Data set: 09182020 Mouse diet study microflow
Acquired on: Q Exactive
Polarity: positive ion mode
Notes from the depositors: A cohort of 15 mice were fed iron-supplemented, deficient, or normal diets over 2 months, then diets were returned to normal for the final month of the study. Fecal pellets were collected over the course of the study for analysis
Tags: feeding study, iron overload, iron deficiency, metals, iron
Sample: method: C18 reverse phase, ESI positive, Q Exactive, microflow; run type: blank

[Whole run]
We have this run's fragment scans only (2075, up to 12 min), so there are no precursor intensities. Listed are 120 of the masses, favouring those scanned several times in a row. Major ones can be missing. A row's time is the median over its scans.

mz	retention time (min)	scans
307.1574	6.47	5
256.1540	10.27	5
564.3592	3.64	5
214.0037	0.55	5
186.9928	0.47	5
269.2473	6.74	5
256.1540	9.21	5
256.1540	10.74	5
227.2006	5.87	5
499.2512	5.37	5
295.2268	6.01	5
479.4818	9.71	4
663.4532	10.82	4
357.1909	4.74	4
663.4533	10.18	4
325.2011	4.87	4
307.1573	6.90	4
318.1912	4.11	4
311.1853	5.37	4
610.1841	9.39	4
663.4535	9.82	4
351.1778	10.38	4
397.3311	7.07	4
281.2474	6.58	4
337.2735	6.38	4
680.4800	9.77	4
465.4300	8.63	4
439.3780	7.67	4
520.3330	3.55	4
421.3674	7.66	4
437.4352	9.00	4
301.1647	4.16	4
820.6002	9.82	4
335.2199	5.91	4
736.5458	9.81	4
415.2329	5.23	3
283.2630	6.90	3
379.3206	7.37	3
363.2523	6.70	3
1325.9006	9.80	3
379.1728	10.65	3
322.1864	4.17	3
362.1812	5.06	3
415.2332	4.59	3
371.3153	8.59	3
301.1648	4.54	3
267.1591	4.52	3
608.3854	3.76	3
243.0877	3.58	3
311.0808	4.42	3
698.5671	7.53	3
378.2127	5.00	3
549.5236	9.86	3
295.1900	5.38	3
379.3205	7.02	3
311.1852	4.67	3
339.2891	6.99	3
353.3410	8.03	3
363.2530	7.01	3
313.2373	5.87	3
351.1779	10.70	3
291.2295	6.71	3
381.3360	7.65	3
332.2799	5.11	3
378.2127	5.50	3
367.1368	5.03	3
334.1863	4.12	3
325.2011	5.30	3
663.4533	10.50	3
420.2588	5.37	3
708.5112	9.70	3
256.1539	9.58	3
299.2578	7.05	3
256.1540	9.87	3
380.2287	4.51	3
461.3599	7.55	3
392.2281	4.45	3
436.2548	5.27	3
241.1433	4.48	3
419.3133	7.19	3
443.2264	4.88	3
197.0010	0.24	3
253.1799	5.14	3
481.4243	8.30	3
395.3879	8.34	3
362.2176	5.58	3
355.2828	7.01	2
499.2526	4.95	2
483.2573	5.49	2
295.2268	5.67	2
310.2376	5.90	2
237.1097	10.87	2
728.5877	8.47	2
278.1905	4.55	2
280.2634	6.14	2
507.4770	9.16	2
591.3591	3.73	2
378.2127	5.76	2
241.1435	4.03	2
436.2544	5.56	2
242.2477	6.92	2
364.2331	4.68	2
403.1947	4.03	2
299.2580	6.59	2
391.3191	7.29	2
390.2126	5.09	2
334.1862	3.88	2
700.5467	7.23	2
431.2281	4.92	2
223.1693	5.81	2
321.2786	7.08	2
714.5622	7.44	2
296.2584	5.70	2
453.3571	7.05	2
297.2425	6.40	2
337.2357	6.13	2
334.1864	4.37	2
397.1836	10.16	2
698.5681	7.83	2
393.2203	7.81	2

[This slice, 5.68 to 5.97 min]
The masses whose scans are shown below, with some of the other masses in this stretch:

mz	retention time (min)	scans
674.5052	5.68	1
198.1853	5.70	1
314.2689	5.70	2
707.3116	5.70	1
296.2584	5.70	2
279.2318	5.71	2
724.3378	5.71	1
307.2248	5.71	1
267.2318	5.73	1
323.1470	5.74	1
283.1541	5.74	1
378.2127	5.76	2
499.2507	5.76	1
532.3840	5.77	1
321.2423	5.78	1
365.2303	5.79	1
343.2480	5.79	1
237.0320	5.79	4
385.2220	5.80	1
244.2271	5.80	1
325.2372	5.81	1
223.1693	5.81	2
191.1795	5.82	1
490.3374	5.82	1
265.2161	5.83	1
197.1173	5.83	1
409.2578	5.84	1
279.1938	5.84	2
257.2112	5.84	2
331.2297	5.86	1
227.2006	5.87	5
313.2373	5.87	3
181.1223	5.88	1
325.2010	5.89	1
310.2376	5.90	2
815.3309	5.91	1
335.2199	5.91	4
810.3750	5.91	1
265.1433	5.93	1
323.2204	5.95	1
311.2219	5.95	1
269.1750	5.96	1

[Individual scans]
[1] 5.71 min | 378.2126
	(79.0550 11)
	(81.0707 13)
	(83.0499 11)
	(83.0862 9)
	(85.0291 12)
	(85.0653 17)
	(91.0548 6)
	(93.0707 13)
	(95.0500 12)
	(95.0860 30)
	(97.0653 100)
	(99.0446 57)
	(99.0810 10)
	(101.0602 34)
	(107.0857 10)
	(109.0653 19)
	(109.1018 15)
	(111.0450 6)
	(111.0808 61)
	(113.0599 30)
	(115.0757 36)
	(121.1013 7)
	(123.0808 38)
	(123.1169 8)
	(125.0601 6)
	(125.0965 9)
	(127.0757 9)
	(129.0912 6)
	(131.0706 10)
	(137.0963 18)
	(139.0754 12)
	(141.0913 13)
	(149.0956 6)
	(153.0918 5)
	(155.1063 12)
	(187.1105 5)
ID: The ion is C17H32NO8+. Confidence 0.95.
Peak formulas, by exact mass:
79.0550: C6H7+
81.0707: C6H9+
83.0499: C5H7O+
83.0862: C6H11+
85.0291: C4H5O2+
85.0653: C5H9O+
91.0548: C7H7+
93.0707: C7H9+
95.0500: C6H7O+
95.0860: C7H11+
97.0653: C6H9O+
99.0446: C5H7O2+
99.0810: C6H11O+
101.0602: C5H9O2+
107.0857: C8H11+
109.0653: C7H9O+
109.1018: C8H13+
111.0450: C6H7O2+
111.0808: C7H11O+
113.0599: C6H9O2+
115.0757: C6H11O2+
125.0601: C7H9O2+
127.0757: C7H11O2+
129.0912: C7H13O2+
131.0706: C6H11O3+
139.0754: C8H11O2+
141.0913: C8H13O2+
153.0918: C9H13O2+
155.1063: C9H15O2+
Candidates for C17H28O8 [M+NH4]+, with the chance of each:
25% C(OCC(COCC1CO1)(COCC1CO1)COCC1CO1)C1CO1
75% not listed

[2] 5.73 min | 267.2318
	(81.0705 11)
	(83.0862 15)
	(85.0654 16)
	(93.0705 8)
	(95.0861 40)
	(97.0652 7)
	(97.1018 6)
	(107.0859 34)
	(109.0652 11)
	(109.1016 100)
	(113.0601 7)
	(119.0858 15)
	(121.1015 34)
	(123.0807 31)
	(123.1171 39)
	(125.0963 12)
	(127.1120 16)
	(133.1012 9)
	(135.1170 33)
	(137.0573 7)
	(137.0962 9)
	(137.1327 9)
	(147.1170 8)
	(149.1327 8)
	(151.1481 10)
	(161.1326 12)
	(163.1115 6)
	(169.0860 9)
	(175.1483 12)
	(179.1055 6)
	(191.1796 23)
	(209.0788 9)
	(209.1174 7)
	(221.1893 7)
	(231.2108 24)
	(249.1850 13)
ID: Likely formula C17H30O2 ([M+H]+, ion C17H31O2+). Confidence 0.79.
Peak formulas, by exact mass:
81.0705: C6H9+
83.0862: C6H11+
85.0654: C5H9O+
93.0705: C7H9+
95.0861: C7H11+
97.0652: C6H9O+
97.1018: C7H13+
107.0859: C8H11+
109.0652: C7H9O+
109.1016: C8H13+
113.0601: C6H9O2+
119.0858: C9H11+
127.1120: C8H15O+
133.1012: C10H13+
137.1327: C10H17+
149.1327: C11H17+
151.1481: C11H19+
191.1796: C14H23+ (C3H8O2 lost)
231.2108: C17H27+ (2 H2O lost)

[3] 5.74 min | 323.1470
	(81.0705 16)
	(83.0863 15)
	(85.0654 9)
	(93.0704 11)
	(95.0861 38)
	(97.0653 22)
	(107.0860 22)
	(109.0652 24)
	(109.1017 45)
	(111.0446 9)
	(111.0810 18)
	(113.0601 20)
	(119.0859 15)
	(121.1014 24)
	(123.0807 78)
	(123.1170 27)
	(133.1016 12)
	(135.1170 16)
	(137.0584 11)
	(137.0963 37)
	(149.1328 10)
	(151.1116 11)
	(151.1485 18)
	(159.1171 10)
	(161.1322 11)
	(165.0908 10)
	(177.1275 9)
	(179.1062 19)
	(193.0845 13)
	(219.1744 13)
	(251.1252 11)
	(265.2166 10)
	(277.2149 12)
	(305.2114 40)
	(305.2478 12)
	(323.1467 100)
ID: Tentative composition C15H24NaO6+. Confidence 0.59.
Peak formulas, by exact mass:
81.0705: C6H9+
83.0863: C6H11+
85.0654: C5H9O+
93.0704: C7H9+
95.0861: C7H11+
97.0653: C6H9O+
107.0860: C8H11+
109.0652: C7H9O+
109.1017: C8H13+
111.0446: C6H7O2+
111.0810: C7H11O+
113.0601: C6H9O2+
119.0859: C9H11+
133.1016: C10H13+
137.0584: C6H10NaO2+
149.1328: C11H17+
151.1116: C10H15O+
151.1485: C11H19+
159.1171: C12H15+
161.1322: C12H17+
165.0908: C10H13O2+
177.1275: C12H17O+
193.0845: C9H14NaO3+
251.1252: C12H20NaO4+ (C3H4O2 lost)
323.1467: C15H24NaO6+ (precursor)

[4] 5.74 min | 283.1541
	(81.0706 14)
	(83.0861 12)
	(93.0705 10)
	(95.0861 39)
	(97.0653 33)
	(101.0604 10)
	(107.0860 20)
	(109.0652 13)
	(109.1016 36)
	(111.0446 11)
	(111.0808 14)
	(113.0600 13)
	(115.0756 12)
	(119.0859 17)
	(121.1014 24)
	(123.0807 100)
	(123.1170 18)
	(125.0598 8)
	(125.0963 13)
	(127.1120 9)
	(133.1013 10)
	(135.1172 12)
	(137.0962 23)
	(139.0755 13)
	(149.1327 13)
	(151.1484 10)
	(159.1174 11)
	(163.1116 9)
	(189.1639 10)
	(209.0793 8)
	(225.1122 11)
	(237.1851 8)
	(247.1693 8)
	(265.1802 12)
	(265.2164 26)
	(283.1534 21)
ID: Likely formula C15H22O5 ([M+H]+, ion C15H23O5+). Confidence 0.75.
Peak formulas, by exact mass:
81.0706: C6H9+
83.0861: C6H11+
93.0705: C7H9+
95.0861: C7H11+
97.0653: C6H9O+
101.0604: C5H9O2+
107.0860: C8H11+
109.0652: C7H9O+
109.1016: C8H13+
111.0446: C6H7O2+
111.0808: C7H11O+
113.0600: C6H9O2+
115.0756: C6H11O2+
119.0859: C9H11+
125.0598: C7H9O2+
127.1120: C8H15O+
133.1013: C10H13+
139.0755: C8H11O2+
149.1327: C11H17+
151.1484: C11H19+
159.1174: C12H15+
163.1116: C11H15O+
225.1122: C12H17O4+ (C3H6O lost)
283.1534: C15H23O5+ (precursor)
Candidates for C15H22O5 [M+H]+, with the chance of each:
35% artemisinin, CC1CCC2C(C)C(=O)OC3OC4(C)CCC1C32OO4
9% CC(C=CC1(O)C2(C)COC1(C)CC(O)C2)=CC(=O)O
5% CC1CCC23OOC(C)(O2)C2OC3(C1)C(C)C(=O)C2C
51% not listed

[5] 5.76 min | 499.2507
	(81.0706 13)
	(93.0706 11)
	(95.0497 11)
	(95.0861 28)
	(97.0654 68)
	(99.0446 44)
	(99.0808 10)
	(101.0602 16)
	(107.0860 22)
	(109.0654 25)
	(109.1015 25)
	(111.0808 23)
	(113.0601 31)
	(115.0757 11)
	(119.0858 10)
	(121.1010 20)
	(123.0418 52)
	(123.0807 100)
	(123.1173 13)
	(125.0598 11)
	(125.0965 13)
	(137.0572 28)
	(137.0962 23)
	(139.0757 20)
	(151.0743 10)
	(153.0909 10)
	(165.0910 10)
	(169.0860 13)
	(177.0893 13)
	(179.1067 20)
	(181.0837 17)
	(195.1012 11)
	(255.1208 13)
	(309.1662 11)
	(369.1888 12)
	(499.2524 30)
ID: Tentative composition C23H40NaO10+. Confidence 0.59.
Peak formulas, by exact mass:
81.0706: C6H9+
93.0706: C7H9+
95.0497: C6H7O+
95.0861: C7H11+
97.0654: C6H9O+
99.0446: C5H7O2+
99.0808: C6H11O+
101.0602: C5H9O2+
107.0860: C8H11+
109.0654: C7H9O+
109.1015: C8H13+
111.0808: C7H11O+
113.0601: C6H9O2+
115.0757: C6H11O2+
119.0858: C9H11+
125.0598: C7H9O2+
137.0572: C6H10NaO2+
139.0757: C8H11O2+
151.0743: C7H12NaO2+
153.0909: C9H13O2+
165.0910: C10H13O2+
169.0860: C9H13O3+
177.0893: C9H14NaO2+
179.1067: C11H15O2+
181.0837: C8H14NaO3+
195.1012: C11H15O3+
255.1208: C11H20NaO5+
369.1888: C17H30NaO7+
499.2524: C23H40NaO10+ (precursor)

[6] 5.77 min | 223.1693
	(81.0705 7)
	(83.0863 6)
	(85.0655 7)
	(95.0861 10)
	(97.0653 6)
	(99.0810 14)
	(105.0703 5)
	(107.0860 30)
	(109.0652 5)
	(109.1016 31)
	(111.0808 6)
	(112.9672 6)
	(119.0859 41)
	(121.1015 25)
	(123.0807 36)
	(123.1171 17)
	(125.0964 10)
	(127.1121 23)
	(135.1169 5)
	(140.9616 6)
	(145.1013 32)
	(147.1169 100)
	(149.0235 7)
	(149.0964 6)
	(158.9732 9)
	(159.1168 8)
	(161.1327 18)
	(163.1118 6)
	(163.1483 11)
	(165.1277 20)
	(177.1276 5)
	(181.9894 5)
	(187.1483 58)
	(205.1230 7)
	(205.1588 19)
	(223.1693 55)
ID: Likely formula C14H22O2 ([M+H]+, ion C14H23O2+). Confidence 0.81.
Peak formulas, by exact mass:
81.0705: C6H9+
83.0863: C6H11+
85.0655: C5H9O+
95.0861: C7H11+
97.0653: C6H9O+
99.0810: C6H11O+
105.0703: C8H9+
107.0860: C8H11+
109.0652: C7H9O+
109.1016: C8H13+
111.0808: C7H11O+
119.0859: C9H11+
127.1121: C8H15O+ (C6H8O lost)
145.1013: C11H13+
147.1169: C11H15+ (C3H8O2 lost)
149.0964: C10H13O+ (C4H10O lost)
159.1168: C12H15+
161.1327: C12H17+ (C2H6O2 lost)
163.1118: C11H15O+ (C3H8O lost)
163.1483: C12H19+ (C2H4O2 lost)
165.1277: C11H17O+ (C3H6O lost)
177.1276: C12H17O+ (C2H6O lost)
187.1483: C14H19+ (2 H2O lost)
205.1588: C14H21O+ (H2O lost)
223.1693: C14H23O2+ (precursor)

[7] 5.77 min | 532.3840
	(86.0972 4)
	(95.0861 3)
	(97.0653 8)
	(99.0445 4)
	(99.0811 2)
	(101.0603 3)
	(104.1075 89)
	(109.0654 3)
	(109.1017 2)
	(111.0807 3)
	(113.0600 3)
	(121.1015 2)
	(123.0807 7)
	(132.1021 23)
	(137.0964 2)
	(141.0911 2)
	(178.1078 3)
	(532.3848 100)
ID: Ranked ion formulas (unconfirmed): C28H54NO8+, score 0.81. Under C28H54NO8+: assigned ions: 99.0445 C5H7O2+, 97.0653 C6H9O+. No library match.

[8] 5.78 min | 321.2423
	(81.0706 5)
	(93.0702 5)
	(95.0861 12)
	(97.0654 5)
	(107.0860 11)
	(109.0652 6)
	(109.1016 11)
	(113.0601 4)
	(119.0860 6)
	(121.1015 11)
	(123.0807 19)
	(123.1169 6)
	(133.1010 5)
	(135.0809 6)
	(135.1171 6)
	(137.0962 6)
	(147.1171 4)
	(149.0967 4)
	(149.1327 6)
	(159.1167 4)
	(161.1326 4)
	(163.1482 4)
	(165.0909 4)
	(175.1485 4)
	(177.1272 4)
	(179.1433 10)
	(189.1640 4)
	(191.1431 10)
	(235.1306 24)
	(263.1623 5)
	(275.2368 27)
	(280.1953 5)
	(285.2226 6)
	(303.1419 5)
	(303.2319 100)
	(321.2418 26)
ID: Tentatively 12,15-Epoxy-13,14-dimethyloctadeca-12,14,16-trienoic acid, CC=Cc1oc(CCCCCCCCCCC(=O)O)c(C)c1C or a related isomer (C20H32O3, [M+H]+). Confidence 0.55.
Peak formulas, by exact mass:
81.0706: C6H9+
93.0702: C7H9+
95.0861: C7H11+
97.0654: C6H9O+
107.0860: C8H11+
109.0652: C7H9O+
109.1016: C8H13+
119.0860: C9H11+
133.1010: C10H13+
135.0809: C9H11O+
149.1327: C11H17+
159.1167: C12H15+
163.1482: C12H19+
175.1485: C13H19+
179.1433: C12H19O+
189.1640: C14H21+
191.1431: C13H19O+
275.2368: C19H31O+ (CH2O2 lost)
285.2226: C20H29O+ (2 H2O lost)
303.2319: C20H31O2+ (H2O lost)
321.2418: C20H33O3+ (precursor)

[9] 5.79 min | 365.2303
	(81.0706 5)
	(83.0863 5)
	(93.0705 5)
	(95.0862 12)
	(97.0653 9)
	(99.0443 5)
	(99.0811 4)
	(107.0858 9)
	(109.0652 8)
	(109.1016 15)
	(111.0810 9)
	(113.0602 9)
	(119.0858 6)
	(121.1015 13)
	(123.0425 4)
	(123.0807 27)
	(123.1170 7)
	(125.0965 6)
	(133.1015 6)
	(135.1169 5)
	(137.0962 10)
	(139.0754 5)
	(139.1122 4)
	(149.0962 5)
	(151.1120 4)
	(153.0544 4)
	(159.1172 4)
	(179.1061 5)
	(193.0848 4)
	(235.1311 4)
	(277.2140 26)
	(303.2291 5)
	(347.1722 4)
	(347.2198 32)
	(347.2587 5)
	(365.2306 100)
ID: Tentative composition C19H34NaO5+. Confidence 0.54.
Peak formulas, by exact mass:
81.0706: C6H9+
83.0863: C6H11+
93.0705: C7H9+
95.0862: C7H11+
97.0653: C6H9O+
99.0443: C5H7O2+
99.0811: C6H11O+
107.0858: C8H11+
109.0652: C7H9O+
109.1016: C8H13+
111.0810: C7H11O+
113.0602: C6H9O2+
119.0858: C9H11+
133.1015: C10H13+
139.0754: C8H11O2+
139.1122: C9H15O+
149.0962: C10H13O+
151.1120: C10H15O+
153.0544: C8H9O3+
159.1172: C12H15+
193.0848: C9H14NaO3+
235.1311: C12H20NaO3+
277.2140: C16H30NaO2+ (C3H4O3 lost)
347.2198: C19H32NaO4+ (H2O lost)
365.2306: C19H34NaO5+ (precursor)
Candidates for C19H34O5 [M+Na]+, with the chance of each:
18% CCC1OC(=O)CC(O)C(C)C(O)C(C)CCC(=O)C(C)CC1C
8% CC1CCCC(O)CCCOC(=O)CC(O)C(C)(C)C(=O)C(C)C1
3% CC1CCCOC(=O)CC(O)C(C)C(=O)C(C)C(O)C(C)CCC1
71% not listed

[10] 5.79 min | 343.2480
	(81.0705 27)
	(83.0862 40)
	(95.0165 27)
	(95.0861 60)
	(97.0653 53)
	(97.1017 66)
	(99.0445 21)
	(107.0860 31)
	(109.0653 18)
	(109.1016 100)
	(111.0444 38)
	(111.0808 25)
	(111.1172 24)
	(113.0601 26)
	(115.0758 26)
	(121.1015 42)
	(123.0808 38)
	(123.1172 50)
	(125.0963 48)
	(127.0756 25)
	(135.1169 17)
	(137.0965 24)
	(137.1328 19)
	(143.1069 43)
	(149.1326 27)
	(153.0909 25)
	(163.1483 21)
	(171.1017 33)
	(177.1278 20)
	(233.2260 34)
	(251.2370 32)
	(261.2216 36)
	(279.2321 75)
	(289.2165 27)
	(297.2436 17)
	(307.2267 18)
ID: Likely formula C19H34O5 ([M+H]+, ion C19H35O5+). Confidence 0.86.
Peak formulas, by exact mass:
81.0705: C6H9+
83.0862: C6H11+
95.0861: C7H11+
97.0653: C6H9O+
97.1017: C7H13+
99.0445: C5H7O2+
107.0860: C8H11+
109.0653: C7H9O+
109.1016: C8H13+
111.0444: C6H7O2+
111.0808: C7H11O+
111.1172: C8H15+
113.0601: C6H9O2+
115.0758: C6H11O2+
127.0756: C7H11O2+
137.1328: C10H17+
143.1069: C8H15O2+
149.1326: C11H17+
153.0909: C9H13O2+
163.1483: C12H19+
171.1017: C9H15O3+
177.1278: C12H17O+
251.2370: C17H31O+ (C2H4O4 lost)
261.2216: C18H29O+
279.2321: C18H31O2+ (CH2O2 + H2O lost)
289.2165: C19H29O2+ (3 H2O lost)
297.2436: C18H33O3+ (CH2O2 lost)
307.2267: C19H31O3+ (2 H2O lost)
Candidates for C19H34O5 [M+H]+, with the chance of each:
14% 2,2,14,14-tetramethyl-8-oxopentadecanedioic acid, CC(C)(CCCCCC(=O)CCCCCC(C)(C)C(=O)O)C(=O)O
86% not listed

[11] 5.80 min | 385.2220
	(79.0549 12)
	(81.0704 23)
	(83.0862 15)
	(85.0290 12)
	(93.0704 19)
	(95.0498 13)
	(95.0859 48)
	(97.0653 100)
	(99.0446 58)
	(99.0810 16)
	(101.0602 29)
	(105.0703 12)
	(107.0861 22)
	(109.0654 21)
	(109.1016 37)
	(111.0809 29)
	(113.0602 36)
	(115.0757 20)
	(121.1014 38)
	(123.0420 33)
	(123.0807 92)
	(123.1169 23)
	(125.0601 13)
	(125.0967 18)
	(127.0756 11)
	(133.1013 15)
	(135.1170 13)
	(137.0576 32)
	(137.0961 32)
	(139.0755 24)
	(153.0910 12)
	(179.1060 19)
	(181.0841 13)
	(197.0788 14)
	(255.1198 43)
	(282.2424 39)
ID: Ranked ion formulas (unconfirmed): C20H33O7+, score 0.56. Under C20H33O7+: assigned ions: 153.0910 C9H13O2+, 139.0755 C8H11O2+, 133.1013 C10H13+, 127.0756 C7H11O2+, 125.0601 C7H9O2+, 115.0757 C6H11O2+, 113.0602 C6H9O2+, 111.0809 C7H11O+, 109.1016 C8H13+, 109.0654 C7H9O+, 107.0861 C8H11+, 105.0703 C8H9+, 101.0602 C5H9O2+, 99.0810 C6H11O+, 99.0446 C5H7O2+, 97.0653 C6H9O+, 95.0859 C7H11+, 95.0498 C6H7O+, 93.0704 C7H9+, 85.0290 C4H5O2+, 83.0862 C6H11+, 81.0704 C6H9+, 79.0549 C6H7+. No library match.

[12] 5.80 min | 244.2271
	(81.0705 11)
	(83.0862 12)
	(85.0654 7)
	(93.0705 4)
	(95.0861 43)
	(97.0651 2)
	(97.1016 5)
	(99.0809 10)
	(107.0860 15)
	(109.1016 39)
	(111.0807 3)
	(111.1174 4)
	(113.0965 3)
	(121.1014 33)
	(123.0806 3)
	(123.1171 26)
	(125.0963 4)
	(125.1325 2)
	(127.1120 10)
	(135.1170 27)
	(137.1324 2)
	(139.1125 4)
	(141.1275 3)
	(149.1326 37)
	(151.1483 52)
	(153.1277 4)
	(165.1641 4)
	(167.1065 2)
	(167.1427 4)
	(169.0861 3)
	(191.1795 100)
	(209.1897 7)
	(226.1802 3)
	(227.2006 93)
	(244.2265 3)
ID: The ion is C14H30NO2+. Confidence 1.00.
Peak formulas, by exact mass:
81.0705: C6H9+
83.0862: C6H11+
85.0654: C5H9O+
93.0705: C7H9+
95.0861: C7H11+
97.1016: C7H13+
99.0809: C6H11O+
107.0860: C8H11+
109.1016: C8H13+
127.1120: C8H15O+
149.1326: C11H17+
151.1483: C11H19+
165.1641: C12H21+
167.1427: C11H19O+
191.1795: C14H23+ (2 H2O + NH3 lost)
227.2006: C14H27O2+ (NH3 lost)
244.2265: C14H30NO2+ (precursor)

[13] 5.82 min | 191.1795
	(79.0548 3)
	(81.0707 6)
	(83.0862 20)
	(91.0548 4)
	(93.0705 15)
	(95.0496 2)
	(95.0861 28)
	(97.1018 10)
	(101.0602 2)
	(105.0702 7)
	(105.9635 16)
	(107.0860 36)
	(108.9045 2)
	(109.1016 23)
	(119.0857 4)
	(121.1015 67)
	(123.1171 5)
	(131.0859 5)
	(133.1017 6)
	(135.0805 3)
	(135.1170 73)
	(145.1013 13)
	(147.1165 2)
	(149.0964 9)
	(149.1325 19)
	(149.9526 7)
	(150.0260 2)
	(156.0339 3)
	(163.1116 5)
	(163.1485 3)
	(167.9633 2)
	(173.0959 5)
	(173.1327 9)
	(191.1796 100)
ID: The ion is C14H23+. Confidence 1.00.
Peak formulas, by exact mass:
81.0707: C6H9+
83.0862: C6H11+
91.0548: C7H7+
93.0705: C7H9+ (C7H14 lost)
95.0861: C7H11+ (C7H12 lost)
97.1018: C7H13+ (C7H10 lost)
105.0702: C8H9+ (C6H14 lost)
107.0860: C8H11+ (C6H12 lost)
109.1016: C8H13+ (C6H10 lost)
119.0857: C9H11+ (C5H12 lost)
133.1017: C10H13+ (C4H10 lost)
149.1325: C11H17+ (C3H6 lost)
191.1796: C14H23+ (precursor)

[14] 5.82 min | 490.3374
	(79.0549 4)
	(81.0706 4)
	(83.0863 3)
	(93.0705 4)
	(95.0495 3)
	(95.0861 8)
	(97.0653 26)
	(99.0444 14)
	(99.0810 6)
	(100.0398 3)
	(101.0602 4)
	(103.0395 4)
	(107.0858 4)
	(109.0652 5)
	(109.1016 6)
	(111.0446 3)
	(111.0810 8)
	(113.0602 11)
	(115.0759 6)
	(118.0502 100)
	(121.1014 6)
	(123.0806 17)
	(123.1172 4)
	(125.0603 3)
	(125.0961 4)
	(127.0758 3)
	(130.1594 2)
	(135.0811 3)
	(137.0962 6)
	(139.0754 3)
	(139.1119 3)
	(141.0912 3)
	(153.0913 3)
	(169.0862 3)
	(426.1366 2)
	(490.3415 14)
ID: Tentative composition C25H48NO8+. Confidence 0.58.
Peak formulas, by exact mass:
95.0861: C7H11+
97.0653: C6H9O+
99.0444: C5H7O2+
99.0810: C6H11O+
101.0602: C5H9O2+
109.0652: C7H9O+
109.1016: C8H13+
111.0810: C7H11O+
113.0602: C6H9O2+
115.0759: C6H11O2+
118.0502: C4H8NO3+
490.3415: C25H48NO8+ (precursor)

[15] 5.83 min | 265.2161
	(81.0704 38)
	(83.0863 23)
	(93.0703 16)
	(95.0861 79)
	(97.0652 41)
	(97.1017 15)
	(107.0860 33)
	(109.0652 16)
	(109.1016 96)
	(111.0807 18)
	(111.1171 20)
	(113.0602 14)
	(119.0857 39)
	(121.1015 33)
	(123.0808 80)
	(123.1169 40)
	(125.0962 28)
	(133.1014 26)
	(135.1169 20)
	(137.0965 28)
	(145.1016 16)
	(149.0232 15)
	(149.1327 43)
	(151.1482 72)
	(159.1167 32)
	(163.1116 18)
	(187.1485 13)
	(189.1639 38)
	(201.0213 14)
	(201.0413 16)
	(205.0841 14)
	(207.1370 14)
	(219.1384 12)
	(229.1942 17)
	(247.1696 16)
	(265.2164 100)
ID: The ion is C17H29O2+. Confidence 1.00.
Peak formulas, by exact mass:
81.0704: C6H9+
83.0863: C6H11+
93.0703: C7H9+
95.0861: C7H11+
97.0652: C6H9O+
97.1017: C7H13+
107.0860: C8H11+
109.0652: C7H9O+
109.1016: C8H13+
111.0807: C7H11O+
111.1171: C8H15+
113.0602: C6H9O2+
119.0857: C9H11+
133.1014: C10H13+
145.1016: C11H13+
149.1327: C11H17+
151.1482: C11H19+
163.1116: C11H15O+
187.1485: C14H19+
189.1639: C14H21+ (C3H8O2 lost)
265.2164: C17H29O2+ (precursor)

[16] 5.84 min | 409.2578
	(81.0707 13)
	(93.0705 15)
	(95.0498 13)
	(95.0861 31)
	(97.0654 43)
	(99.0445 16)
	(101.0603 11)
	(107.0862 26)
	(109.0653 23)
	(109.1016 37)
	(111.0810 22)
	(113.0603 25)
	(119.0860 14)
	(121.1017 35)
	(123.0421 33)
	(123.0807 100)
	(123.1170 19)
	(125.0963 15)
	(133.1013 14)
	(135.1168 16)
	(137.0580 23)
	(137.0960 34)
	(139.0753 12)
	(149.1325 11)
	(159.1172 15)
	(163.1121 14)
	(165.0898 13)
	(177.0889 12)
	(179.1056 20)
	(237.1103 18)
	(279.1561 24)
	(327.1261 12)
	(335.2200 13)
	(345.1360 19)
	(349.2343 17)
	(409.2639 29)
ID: Tentative composition C23H37O6+. The call may need more than this one scan. Confidence 0.56.
Peak formulas, by exact mass:
81.0707: C6H9+
93.0705: C7H9+
95.0498: C6H7O+
95.0861: C7H11+
97.0654: C6H9O+
99.0445: C5H7O2+
101.0603: C5H9O2+
107.0862: C8H11+
109.0653: C7H9O+
109.1016: C8H13+
111.0810: C7H11O+
113.0603: C6H9O2+
119.0860: C9H11+
133.1013: C10H13+
139.0753: C8H11O2+
149.1325: C11H17+
159.1172: C12H15+
163.1121: C11H15O+
409.2639: C23H37O6+ (precursor)

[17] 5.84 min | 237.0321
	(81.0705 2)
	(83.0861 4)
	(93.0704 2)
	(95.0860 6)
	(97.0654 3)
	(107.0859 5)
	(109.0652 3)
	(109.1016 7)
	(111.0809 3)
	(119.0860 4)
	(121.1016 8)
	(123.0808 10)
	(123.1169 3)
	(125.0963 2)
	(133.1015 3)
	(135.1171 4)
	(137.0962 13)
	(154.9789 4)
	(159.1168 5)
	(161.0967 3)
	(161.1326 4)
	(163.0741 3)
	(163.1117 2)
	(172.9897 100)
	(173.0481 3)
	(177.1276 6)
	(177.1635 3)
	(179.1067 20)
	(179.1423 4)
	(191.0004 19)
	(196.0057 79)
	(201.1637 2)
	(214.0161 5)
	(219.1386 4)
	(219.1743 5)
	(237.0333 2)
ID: Probably not a sample metabolite as such: iron adduct ion, FeC9H13N2O2+. Confidence 0.55.

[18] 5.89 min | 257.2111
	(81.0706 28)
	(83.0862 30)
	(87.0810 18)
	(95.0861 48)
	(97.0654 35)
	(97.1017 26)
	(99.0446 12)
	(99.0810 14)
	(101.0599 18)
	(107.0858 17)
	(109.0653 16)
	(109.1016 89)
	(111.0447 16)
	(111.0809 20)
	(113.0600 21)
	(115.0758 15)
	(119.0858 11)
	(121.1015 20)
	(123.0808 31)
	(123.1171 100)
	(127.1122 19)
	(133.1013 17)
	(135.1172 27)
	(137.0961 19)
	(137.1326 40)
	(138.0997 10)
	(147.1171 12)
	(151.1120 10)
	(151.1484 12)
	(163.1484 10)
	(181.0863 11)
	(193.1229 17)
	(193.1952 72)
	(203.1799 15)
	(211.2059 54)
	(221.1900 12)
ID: The ion is C15H29O3+. Confidence 1.00.
Peak formulas, by exact mass:
81.0706: C6H9+
83.0862: C6H11+
87.0810: C5H11O+
95.0861: C7H11+
97.0654: C6H9O+
97.1017: C7H13+
99.0446: C5H7O2+
99.0810: C6H11O+
101.0599: C5H9O2+
107.0858: C8H11+
109.0653: C7H9O+
109.1016: C8H13+
111.0447: C6H7O2+
111.0809: C7H11O+
113.0600: C6H9O2+
115.0758: C6H11O2+
119.0858: C9H11+
127.1122: C8H15O+
133.1013: C10H13+
137.1326: C10H17+
151.1484: C11H19+
163.1484: C12H19+
193.1952: C14H25+ (CH2O2 + H2O lost)
203.1799: C15H23+ (3 H2O lost)
211.2059: C14H27O+ (CH2O2 lost)
221.1900: C15H25O+ (2 H2O lost)

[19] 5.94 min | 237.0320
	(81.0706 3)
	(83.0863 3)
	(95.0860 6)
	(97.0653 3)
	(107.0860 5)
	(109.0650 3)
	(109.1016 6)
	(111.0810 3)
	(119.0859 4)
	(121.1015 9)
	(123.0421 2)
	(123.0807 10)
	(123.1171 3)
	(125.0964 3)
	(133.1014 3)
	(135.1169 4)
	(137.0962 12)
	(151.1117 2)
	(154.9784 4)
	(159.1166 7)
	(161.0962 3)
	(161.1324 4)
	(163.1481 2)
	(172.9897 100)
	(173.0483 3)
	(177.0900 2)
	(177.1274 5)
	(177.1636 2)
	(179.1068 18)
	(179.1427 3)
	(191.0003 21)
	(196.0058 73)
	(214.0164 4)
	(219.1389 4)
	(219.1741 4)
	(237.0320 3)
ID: Probably not a sample metabolite as such: iron adduct ion, FeC9H13N2O2+. Confidence 0.55.

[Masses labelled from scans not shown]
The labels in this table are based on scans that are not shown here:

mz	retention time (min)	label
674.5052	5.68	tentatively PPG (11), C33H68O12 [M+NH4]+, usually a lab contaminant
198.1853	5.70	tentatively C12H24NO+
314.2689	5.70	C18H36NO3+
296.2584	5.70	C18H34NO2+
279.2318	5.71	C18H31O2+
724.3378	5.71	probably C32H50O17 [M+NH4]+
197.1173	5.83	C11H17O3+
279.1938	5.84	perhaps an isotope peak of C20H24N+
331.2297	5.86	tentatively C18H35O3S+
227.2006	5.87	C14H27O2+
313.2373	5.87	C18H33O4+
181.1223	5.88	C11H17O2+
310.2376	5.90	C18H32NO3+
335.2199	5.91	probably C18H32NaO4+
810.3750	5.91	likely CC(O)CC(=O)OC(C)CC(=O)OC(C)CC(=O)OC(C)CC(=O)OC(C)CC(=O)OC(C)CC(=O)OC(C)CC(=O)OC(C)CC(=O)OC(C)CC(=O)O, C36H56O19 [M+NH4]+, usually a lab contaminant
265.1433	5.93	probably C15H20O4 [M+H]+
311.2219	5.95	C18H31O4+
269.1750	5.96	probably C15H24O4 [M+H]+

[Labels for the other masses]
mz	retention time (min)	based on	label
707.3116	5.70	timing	probably [M+H]+ of the molecule that gives 724.3378 (C32H50O17)
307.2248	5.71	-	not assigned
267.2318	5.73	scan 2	probably C17H30O2 [M+H]+
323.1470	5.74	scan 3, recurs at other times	tentatively C15H24NaO6+ (perhaps background, or a peak's tail)
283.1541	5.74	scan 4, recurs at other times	probably C15H22O5 [M+H]+ (perhaps background, or a peak's tail)
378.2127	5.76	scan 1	C17H32NO8+
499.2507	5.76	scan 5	tentatively C23H40NaO10+
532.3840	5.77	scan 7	not assigned
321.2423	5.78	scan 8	tentatively 12,15-Epoxy-13,14-dimethyloctadeca-12,14,16-trienoic acid or an isomer, C20H32O3 [M+H]+
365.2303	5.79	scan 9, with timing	probably [M+Na]+ of the molecule that gives 343.2480 (C19H34O5)
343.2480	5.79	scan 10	probably C19H34O5 [M+H]+
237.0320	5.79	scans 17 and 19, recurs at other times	probably an iron adduct ion (perhaps background, or a peak's tail)
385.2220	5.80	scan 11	not assigned
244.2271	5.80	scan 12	C14H30NO2+
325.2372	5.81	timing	probably [M+H-H2O]+ of the molecule that gives 343.2480 (C19H34O5)
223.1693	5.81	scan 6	probably C14H22O2 [M+H]+
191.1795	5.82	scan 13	C14H23+
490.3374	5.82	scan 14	tentatively C25H48NO8+
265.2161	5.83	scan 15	C17H29O2+
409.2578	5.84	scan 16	tentatively C23H37O6+
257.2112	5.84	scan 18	C15H29O3+
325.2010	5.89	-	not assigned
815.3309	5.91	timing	probably [M+Na]+ of the molecule that gives 810.3750 (C36H56O19), usually a lab contaminant
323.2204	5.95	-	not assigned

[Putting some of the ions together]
- At 5.71 min, 2 masses probably come from one molecule, C32H50O17: 724.3378 [M+NH4]+ and 707.3116 [M+H]+.
- At 5.79 min, 3 masses probably come from one molecule, C19H34O5: 343.2480 [M+H]+, 365.2303 [M+Na]+ and 325.2372 [M+H-H2O]+.
- At 5.91 min, 2 masses probably come from one molecule, likely CC(O)CC(=O)OC(C)CC(=O)OC(C)CC(=O)OC(C)CC(=O)OC(C)CC(=O)OC(C)CC(=O)OC(C)CC(=O)OC(C)CC(=O)OC(C)CC(=O)O (C36H56O19), usually a lab contaminant: 810.3750 [M+NH4]+ and 815.3309 [M+Na]+.